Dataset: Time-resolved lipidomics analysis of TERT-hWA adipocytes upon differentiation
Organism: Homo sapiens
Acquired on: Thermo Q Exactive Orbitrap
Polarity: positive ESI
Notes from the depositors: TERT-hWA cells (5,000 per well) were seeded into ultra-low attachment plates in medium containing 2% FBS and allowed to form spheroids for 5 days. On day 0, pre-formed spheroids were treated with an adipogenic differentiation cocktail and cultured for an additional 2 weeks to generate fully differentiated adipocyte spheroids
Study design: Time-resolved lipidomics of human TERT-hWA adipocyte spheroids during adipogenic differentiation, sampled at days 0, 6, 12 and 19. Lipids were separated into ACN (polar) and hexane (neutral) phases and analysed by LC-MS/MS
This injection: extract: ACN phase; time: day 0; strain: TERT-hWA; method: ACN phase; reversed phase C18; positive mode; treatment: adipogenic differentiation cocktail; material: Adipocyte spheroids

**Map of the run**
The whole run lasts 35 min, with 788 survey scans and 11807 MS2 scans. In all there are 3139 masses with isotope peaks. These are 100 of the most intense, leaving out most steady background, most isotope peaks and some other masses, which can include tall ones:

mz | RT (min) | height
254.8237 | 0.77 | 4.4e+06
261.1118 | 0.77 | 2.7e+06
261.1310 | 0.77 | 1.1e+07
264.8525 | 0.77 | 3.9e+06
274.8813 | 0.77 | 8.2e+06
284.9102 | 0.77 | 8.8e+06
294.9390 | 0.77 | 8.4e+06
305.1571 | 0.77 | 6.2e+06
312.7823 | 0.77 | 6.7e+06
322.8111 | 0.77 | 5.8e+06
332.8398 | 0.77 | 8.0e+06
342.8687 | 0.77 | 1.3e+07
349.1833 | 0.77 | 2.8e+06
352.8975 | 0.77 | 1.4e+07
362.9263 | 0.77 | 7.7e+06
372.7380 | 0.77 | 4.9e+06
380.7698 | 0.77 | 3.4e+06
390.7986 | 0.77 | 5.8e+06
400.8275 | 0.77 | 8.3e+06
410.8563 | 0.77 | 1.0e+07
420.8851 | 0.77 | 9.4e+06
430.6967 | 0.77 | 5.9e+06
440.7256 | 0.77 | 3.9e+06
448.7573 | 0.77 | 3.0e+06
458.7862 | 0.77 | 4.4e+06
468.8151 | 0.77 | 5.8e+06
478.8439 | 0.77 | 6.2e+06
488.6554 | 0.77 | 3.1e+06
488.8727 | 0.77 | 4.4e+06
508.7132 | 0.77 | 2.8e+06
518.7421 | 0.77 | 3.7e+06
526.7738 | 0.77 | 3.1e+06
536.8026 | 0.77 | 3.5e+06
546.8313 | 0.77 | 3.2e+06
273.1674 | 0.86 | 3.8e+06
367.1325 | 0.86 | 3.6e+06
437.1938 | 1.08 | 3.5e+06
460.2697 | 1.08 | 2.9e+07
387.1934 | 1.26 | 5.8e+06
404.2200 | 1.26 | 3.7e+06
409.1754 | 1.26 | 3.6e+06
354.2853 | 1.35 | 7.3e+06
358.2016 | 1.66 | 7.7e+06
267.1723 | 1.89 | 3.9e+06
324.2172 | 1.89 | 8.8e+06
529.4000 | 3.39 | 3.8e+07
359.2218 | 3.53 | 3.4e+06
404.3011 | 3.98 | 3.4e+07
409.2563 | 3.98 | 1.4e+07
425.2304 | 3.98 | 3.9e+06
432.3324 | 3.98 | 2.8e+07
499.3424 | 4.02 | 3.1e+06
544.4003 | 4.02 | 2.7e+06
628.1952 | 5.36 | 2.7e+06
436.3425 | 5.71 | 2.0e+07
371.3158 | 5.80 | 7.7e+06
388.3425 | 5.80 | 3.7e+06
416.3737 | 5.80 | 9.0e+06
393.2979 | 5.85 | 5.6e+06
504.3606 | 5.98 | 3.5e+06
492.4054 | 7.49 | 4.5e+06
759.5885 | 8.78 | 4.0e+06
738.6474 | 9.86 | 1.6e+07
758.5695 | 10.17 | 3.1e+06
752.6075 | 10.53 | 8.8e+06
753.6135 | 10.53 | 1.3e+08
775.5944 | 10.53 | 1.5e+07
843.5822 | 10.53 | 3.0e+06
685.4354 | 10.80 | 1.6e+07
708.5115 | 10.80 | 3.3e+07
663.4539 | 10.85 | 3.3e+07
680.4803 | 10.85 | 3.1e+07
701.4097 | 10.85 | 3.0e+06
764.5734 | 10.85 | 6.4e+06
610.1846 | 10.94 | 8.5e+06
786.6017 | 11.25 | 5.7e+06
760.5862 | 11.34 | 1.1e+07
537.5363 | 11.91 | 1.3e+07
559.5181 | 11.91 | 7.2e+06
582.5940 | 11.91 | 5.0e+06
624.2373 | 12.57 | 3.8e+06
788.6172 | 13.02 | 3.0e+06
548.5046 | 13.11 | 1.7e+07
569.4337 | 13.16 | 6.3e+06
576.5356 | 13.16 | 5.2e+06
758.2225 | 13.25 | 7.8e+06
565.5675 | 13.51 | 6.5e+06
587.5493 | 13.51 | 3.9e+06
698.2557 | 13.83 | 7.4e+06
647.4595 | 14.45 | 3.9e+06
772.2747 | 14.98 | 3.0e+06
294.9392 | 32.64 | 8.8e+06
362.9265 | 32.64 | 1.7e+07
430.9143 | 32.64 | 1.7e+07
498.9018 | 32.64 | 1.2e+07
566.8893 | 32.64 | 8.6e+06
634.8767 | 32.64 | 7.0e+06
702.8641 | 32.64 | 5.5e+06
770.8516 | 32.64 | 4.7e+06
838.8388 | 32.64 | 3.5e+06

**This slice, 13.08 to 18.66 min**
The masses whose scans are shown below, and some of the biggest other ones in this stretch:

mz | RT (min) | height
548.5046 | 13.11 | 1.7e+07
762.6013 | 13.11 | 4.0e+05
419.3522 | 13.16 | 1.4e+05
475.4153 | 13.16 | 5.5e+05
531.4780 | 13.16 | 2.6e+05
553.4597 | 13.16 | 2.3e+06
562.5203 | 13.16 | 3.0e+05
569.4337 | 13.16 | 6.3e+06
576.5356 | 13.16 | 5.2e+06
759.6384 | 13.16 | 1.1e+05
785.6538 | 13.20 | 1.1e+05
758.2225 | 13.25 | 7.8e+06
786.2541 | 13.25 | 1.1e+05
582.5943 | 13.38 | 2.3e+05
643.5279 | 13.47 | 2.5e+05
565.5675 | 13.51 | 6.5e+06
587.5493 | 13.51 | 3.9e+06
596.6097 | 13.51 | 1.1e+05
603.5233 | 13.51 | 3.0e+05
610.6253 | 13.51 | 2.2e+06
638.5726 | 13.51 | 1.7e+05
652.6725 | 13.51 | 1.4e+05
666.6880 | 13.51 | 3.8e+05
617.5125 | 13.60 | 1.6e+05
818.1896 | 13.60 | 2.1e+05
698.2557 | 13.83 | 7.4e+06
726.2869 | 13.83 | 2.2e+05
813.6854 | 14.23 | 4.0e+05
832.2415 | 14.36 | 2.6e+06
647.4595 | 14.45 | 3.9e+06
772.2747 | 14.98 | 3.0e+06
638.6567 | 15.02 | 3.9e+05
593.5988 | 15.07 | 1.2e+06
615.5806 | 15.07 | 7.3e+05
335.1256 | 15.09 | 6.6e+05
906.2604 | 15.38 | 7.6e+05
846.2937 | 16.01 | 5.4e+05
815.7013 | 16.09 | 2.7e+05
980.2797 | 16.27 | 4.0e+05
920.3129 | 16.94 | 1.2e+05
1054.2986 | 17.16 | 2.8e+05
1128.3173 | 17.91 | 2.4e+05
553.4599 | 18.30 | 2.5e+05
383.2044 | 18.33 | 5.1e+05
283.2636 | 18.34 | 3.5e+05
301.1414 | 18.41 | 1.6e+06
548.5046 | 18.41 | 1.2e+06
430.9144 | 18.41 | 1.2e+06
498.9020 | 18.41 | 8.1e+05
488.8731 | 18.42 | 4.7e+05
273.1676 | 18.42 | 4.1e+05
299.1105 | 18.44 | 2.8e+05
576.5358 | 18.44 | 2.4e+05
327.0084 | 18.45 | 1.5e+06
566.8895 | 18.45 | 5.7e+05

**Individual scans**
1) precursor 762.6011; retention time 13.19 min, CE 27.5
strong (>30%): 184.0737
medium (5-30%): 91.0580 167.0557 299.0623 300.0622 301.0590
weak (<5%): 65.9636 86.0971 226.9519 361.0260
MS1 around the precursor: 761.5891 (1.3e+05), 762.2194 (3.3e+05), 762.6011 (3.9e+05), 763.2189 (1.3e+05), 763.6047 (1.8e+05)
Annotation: PC 34:0, C42H84NO8P, [M+H]+; phosphatidylcholine by its class-specific fragments.
Assigned peaks:
- 184.0737 C5H15NO4P+
- 86.0971 C5H12N+

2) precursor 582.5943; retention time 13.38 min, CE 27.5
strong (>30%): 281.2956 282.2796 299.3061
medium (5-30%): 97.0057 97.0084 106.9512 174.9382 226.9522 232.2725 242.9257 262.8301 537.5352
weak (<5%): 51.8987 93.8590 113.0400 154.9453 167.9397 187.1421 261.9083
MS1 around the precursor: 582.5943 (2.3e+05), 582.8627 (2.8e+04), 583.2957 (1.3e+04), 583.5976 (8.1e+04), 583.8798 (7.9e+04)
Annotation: The ion is C36H76N3O2+. Another ion of the same compound would help confirm this. Confidence 0.98.
Assigned peaks:
- 537.5352 C34H69N2O2+ (loss of C2H7N)
- 299.3061 C18H39N2O+
- 282.2796 C18H36NO+
- 281.2956 C18H37N2+

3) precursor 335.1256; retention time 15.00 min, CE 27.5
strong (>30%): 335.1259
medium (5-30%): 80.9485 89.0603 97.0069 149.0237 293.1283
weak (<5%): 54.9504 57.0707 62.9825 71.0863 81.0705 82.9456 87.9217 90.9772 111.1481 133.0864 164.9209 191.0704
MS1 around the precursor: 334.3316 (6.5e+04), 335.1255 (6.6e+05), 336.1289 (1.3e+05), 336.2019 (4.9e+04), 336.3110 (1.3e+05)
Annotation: The ion is C19H20NaO4+. Another ion of the same compound would help confirm this.

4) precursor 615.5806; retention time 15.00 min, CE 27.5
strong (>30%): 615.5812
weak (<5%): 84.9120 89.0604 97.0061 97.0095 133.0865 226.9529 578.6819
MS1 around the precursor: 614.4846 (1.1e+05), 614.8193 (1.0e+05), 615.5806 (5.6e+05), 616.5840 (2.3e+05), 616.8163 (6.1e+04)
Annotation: [M+Na]+ of C38H76N2O2; probably CCCCCCCCCCCCCCCCCC(=O)NCCNC(=O)CCCCCCCCCCCCCCCCC or a near isomer. Confidence 0.71. Likely class: Fatty Acyls. Another ion of the same compound would help confirm this.

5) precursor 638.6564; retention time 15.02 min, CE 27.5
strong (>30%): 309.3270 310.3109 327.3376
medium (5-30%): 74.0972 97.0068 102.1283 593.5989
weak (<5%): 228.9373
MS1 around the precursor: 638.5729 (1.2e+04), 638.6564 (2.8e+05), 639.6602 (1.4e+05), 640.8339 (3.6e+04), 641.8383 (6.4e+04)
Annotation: Precursor loses C2H7N to 593.5989. Fragments with one fitting formula: 102.1283 C6H16N+. Ranked ion formulas (unconfirmed): C40H84N3O2+ 0.45. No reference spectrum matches.

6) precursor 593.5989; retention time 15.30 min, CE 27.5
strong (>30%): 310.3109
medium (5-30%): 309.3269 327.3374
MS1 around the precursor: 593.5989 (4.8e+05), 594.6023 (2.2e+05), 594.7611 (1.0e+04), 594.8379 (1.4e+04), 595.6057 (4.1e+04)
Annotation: This mass peaks at the same time as that of scan 4, and the two masses fit one molecule, C38H76N2O2, as [M+Na]+ there and [M+H]+ here. [M+H]+ of C38H76N2O2; probably CCCCCCCCCCCCCCCCCC(=O)NCCNC(=O)CCCCCCCCCCCCCCCCC or a near isomer. Confidence 0.75. Likely class: Fatty Acyls.
Assigned peaks:
- 327.3374 C20H43N2O+
- 310.3109 C20H40NO+
- 309.3269 C20H41N2+

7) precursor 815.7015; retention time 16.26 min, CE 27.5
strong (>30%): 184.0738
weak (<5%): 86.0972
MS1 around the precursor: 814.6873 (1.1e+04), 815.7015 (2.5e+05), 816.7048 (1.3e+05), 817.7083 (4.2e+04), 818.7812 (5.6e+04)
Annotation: sphingomyelin; SM 42:1;O2; C47H95N2O6P; [M+H]+.
Assigned peaks:
- 184.0738 C5H15NO4P+
- 86.0972 C5H12N+

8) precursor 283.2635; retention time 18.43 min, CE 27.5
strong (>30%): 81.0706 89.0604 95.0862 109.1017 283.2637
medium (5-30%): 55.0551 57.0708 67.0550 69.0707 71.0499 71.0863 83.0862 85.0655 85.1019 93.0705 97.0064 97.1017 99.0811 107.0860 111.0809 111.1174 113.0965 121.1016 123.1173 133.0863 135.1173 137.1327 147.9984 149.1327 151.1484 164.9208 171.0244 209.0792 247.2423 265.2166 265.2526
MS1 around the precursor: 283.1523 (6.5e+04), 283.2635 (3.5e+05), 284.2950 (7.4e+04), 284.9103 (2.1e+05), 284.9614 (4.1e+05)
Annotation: C18H35O2+; most likely C18H34O2 as [M+H]+. No structure assigned. Confidence 0.80.
Assigned peaks:
- 283.2637 precursor
- 265.2526 C18H33O+ (loss of H2O)
- 247.2423 C18H31+ (loss of 2 H2O)
- 151.1484 C11H19+
- 149.1327 C11H17+
- 137.1327 C10H17+
- 135.1173 C10H15+
- 123.1173 C9H15+
- 121.1016 C9H13+
- 113.0965 C7H13O+
- 111.1174 C8H15+
- 111.0809 C7H11O+
- 109.1017 C8H13+
- 107.0860 C8H11+
- 99.0811 C6H11O+
- 97.1017 C7H13+
- 95.0862 C7H11+
- 93.0705 C7H9+
- 85.1019 C6H13+
- 85.0655 C5H9O+
- 83.0862 C6H11+
- 81.0706 C6H9+
- 71.0863 C5H11+
- 71.0499 C4H7O+
- 69.0707 C5H9+
- 67.0550 C5H7+
- 57.0708 C4H9+
- 55.0551 C4H7+

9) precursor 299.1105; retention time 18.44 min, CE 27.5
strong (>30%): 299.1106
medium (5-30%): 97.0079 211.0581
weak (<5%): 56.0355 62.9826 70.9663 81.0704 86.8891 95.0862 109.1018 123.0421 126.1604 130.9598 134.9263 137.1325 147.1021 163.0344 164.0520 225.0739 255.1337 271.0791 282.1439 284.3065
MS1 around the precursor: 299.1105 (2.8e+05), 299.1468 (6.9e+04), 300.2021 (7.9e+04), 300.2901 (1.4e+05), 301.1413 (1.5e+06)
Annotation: The ion is C12H20NaO7+.

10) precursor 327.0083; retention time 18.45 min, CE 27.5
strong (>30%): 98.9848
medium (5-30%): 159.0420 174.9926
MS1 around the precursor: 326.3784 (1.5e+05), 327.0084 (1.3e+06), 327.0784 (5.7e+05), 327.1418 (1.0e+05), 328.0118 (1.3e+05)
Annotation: Ion formula probably C9H19Cl3O4P+.

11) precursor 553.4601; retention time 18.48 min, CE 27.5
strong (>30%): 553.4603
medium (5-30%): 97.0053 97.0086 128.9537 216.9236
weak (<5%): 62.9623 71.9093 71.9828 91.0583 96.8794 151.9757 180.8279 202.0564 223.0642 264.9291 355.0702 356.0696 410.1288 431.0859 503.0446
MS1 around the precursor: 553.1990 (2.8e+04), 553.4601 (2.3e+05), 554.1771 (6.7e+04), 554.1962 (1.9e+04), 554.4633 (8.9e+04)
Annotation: The ion is C35H62NaO3+. Another ion of the same compound would help confirm this.

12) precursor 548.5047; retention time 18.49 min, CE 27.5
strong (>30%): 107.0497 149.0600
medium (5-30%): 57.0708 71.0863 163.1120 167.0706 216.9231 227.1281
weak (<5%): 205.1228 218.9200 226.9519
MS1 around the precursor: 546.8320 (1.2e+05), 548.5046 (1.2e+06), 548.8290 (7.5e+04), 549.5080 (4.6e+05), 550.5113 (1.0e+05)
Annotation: [M+NH4]+ of C35H62O3; probably Irganox 1076, CCCCCCCCCCCCCCCCCCOC(=O)CCc1cc(C(C)(C)C)c(O)c(C(C)(C)C)c1 or a near isomer. Confidence 0.83. Likely class: Fatty Acyls.
Assigned peaks:
- 205.1228 C13H17O2+
- 167.0706 C9H11O3+
- 163.1120 C11H15O+
- 149.0600 C9H9O2+
- 107.0497 C7H7O+
- 71.0863 C5H11+
- 57.0708 C4H9+

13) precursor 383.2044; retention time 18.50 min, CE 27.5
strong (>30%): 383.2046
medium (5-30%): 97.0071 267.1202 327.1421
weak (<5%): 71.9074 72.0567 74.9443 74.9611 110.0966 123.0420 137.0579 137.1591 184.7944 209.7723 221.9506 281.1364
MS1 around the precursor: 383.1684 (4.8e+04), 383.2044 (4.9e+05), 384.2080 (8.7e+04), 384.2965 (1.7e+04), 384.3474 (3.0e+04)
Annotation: Tentatively Tributyl citrate, CCCCOC(=O)CC(O)(CC(=O)OCCCC)C(=O)OCCCC (C18H32O7, [M+Na]+). Confidence 0.57.
Candidates for C18H32O7 [M+Na]+, with the chance of each:
- 0.57 Tributyl citrate, CCCCOC(=O)CC(O)(CC(=O)OCCCC)C(=O)OCCCC
- 0.07 tris(2-methylpropyl) 2-hydroxypropane-1,2,3-tricarboxylate, CC(C)COC(=O)CC(O)(CC(=O)OCC(C)C)C(=O)OCC(C)C
- 0.36 not listed
Assigned peaks:
- 383.2046 precursor
- 327.1421 C14H24NaO7+ (loss of C4H8)
- 281.1364 C13H22NaO5+
- 267.1202 C12H20NaO5+
- 137.0579 C6H10NaO2+
- 123.0420 C5H8NaO2+

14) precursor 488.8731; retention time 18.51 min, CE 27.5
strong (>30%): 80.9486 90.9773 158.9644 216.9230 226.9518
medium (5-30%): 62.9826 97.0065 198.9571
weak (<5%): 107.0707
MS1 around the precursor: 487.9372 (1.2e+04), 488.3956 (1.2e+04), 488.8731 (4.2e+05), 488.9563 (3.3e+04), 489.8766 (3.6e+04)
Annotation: Likely inorganic or metal-containing ion. Confidence 0.80.

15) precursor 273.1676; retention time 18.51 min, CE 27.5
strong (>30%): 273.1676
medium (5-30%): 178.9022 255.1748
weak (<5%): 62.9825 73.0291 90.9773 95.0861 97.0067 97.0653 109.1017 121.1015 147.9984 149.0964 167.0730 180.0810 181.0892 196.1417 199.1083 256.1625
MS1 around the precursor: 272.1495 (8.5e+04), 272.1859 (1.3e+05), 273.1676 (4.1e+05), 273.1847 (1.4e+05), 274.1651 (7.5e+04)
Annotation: The ion is C12H26NaO5+. Another ion of the same compound would help confirm this.

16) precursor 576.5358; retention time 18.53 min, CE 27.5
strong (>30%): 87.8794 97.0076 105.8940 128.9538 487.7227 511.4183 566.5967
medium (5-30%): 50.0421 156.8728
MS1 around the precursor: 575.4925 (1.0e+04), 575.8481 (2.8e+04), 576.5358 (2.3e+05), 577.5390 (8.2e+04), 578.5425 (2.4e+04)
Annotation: Likely inorganic or metal-containing ion. Confidence 0.65.

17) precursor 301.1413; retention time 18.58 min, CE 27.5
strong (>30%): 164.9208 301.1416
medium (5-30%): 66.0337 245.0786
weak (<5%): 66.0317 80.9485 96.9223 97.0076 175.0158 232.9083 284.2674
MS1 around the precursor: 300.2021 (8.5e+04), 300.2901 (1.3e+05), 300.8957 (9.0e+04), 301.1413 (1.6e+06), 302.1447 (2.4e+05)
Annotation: The ion is C16H22NaO4+. Another ion of the same compound would help confirm this.

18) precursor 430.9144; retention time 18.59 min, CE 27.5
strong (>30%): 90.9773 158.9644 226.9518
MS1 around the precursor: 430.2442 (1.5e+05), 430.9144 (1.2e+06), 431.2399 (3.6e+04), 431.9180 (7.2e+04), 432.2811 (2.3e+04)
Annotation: Likely salt cluster ion. Confidence 0.84.

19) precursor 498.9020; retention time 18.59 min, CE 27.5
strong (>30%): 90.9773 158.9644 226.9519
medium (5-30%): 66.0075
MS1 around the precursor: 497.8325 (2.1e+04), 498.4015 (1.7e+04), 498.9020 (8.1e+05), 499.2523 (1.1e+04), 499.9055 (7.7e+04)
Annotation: Likely salt cluster ion. Confidence 0.96.

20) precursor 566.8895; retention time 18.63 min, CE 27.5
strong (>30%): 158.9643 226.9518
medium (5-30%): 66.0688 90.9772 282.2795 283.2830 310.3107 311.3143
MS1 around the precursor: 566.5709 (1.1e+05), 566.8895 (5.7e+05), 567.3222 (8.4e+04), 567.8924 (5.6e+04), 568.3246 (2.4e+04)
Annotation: Likely salt cluster ion. Confidence 0.82.

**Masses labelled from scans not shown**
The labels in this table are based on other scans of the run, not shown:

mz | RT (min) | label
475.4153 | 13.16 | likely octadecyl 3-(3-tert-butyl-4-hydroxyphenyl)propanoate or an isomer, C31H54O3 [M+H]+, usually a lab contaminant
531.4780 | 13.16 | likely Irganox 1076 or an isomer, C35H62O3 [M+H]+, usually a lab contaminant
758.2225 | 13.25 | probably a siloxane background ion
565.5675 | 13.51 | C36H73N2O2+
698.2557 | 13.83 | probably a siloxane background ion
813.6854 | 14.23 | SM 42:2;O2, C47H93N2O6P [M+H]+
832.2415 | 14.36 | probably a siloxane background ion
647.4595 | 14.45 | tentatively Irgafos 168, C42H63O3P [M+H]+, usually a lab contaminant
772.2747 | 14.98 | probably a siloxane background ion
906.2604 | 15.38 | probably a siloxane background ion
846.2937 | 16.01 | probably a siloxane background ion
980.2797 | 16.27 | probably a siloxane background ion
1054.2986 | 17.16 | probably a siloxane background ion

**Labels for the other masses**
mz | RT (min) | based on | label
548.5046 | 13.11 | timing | probably [M+NH4]+ of the molecule that gives 531.4780 (likely Irganox 1076 or an isomer), usually a lab contaminant
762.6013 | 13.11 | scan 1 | PC 34:0, C42H84NO8P [M+H]+
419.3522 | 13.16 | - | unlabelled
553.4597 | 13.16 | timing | probably [M+Na]+ of the molecule that gives 531.4780 (likely Irganox 1076 or an isomer), usually a lab contaminant
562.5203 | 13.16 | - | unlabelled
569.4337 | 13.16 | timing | probably [M+K]+ of the molecule that gives 531.4780 (likely Irganox 1076 or an isomer), usually a lab contaminant
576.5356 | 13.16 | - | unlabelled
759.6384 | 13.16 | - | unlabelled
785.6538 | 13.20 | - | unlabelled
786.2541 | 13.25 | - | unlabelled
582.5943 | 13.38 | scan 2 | probably C36H76N3O2+
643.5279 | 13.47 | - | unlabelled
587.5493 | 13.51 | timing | probably [M+Na]+ of the molecule that gives 565.5675 (C36H72N2O2)
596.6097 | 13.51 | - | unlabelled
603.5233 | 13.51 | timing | probably [M+K]+ of the molecule that gives 565.5675 (C36H72N2O2)
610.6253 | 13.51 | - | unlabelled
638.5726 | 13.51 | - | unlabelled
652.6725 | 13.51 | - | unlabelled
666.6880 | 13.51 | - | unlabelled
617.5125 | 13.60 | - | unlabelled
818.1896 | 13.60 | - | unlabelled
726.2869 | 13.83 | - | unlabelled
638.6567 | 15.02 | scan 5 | unlabelled
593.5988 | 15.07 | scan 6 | likely CCCCCCCCCCCCCCCCCC(=O)NCCNC(=O)CCCCCCCCCCCCCCCCC or an isomer, C38H76N2O2 [M+H]+, usually a lab contaminant
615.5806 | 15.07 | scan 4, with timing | probably [M+Na]+ of the molecule that gives 593.5988 (C38H76N2O2), usually a lab contaminant
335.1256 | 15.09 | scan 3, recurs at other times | probably C19H20NaO4+ (perhaps background, or a peak's tail)
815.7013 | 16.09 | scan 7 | SM 42:1;O2, C47H95N2O6P [M+H]+
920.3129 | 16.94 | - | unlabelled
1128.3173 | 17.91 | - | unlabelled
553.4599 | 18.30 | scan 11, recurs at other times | probably C35H62NaO3+ (perhaps background, or a peak's tail)
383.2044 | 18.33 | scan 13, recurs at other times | tentatively Tributyl citrate, C18H32O7 [M+Na]+, usually a lab contaminant (perhaps background, or a peak's tail)
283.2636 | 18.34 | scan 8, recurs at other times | probably C18H34O2 [M+H]+ (perhaps background, or a peak's tail)
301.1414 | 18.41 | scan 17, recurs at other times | probably C16H22NaO4+ (perhaps background, or a peak's tail)
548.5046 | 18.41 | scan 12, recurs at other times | likely Irganox 1076 or an isomer, C35H62O3 [M+NH4]+, usually a lab contaminant (perhaps background, or a peak's tail)
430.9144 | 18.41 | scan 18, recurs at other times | probably a salt cluster ion (perhaps background, or a peak's tail)
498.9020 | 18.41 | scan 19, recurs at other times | probably a salt cluster ion (perhaps background, or a peak's tail)
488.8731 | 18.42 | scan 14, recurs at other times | probably an inorganic or metal-containing ion (perhaps background, or a peak's tail)
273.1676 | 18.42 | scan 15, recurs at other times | probably C12H26NaO5+ (perhaps background, or a peak's tail)
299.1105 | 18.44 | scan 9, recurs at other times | probably C12H20NaO7+ (perhaps background, or a peak's tail)
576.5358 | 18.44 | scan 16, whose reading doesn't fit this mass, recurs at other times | unlabelled (perhaps background, or a peak's tail)
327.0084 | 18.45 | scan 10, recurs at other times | tentatively C9H19Cl3O4P+ (perhaps background, or a peak's tail)
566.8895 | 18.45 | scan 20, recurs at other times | probably a salt cluster ion (perhaps background, or a peak's tail)

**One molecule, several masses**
- At 13.16 min, 4 masses probably come from one molecule, likely Irganox 1076 or an isomer (C35H62O3), usually a lab contaminant: 531.4780 [M+H]+, 553.4597 [M+Na]+, 548.5046 [M+NH4]+ and 569.4337 [M+K]+.
- At 13.51 min, 3 masses probably come from one molecule, C36H72N2O2: 565.5675 [M+H]+, 587.5493 [M+Na]+ and 603.5233 [M+K]+.
- At 15.07 min, 2 masses probably come from one molecule, likely CCCCCCCCCCCCCCCCCC(=O)NCCNC(=O)CCCCCCCCCCCCCCCCC or an isomer (C38H76N2O2), usually a lab contaminant: 593.5988 [M+H]+ and 615.5806 [M+Na]+.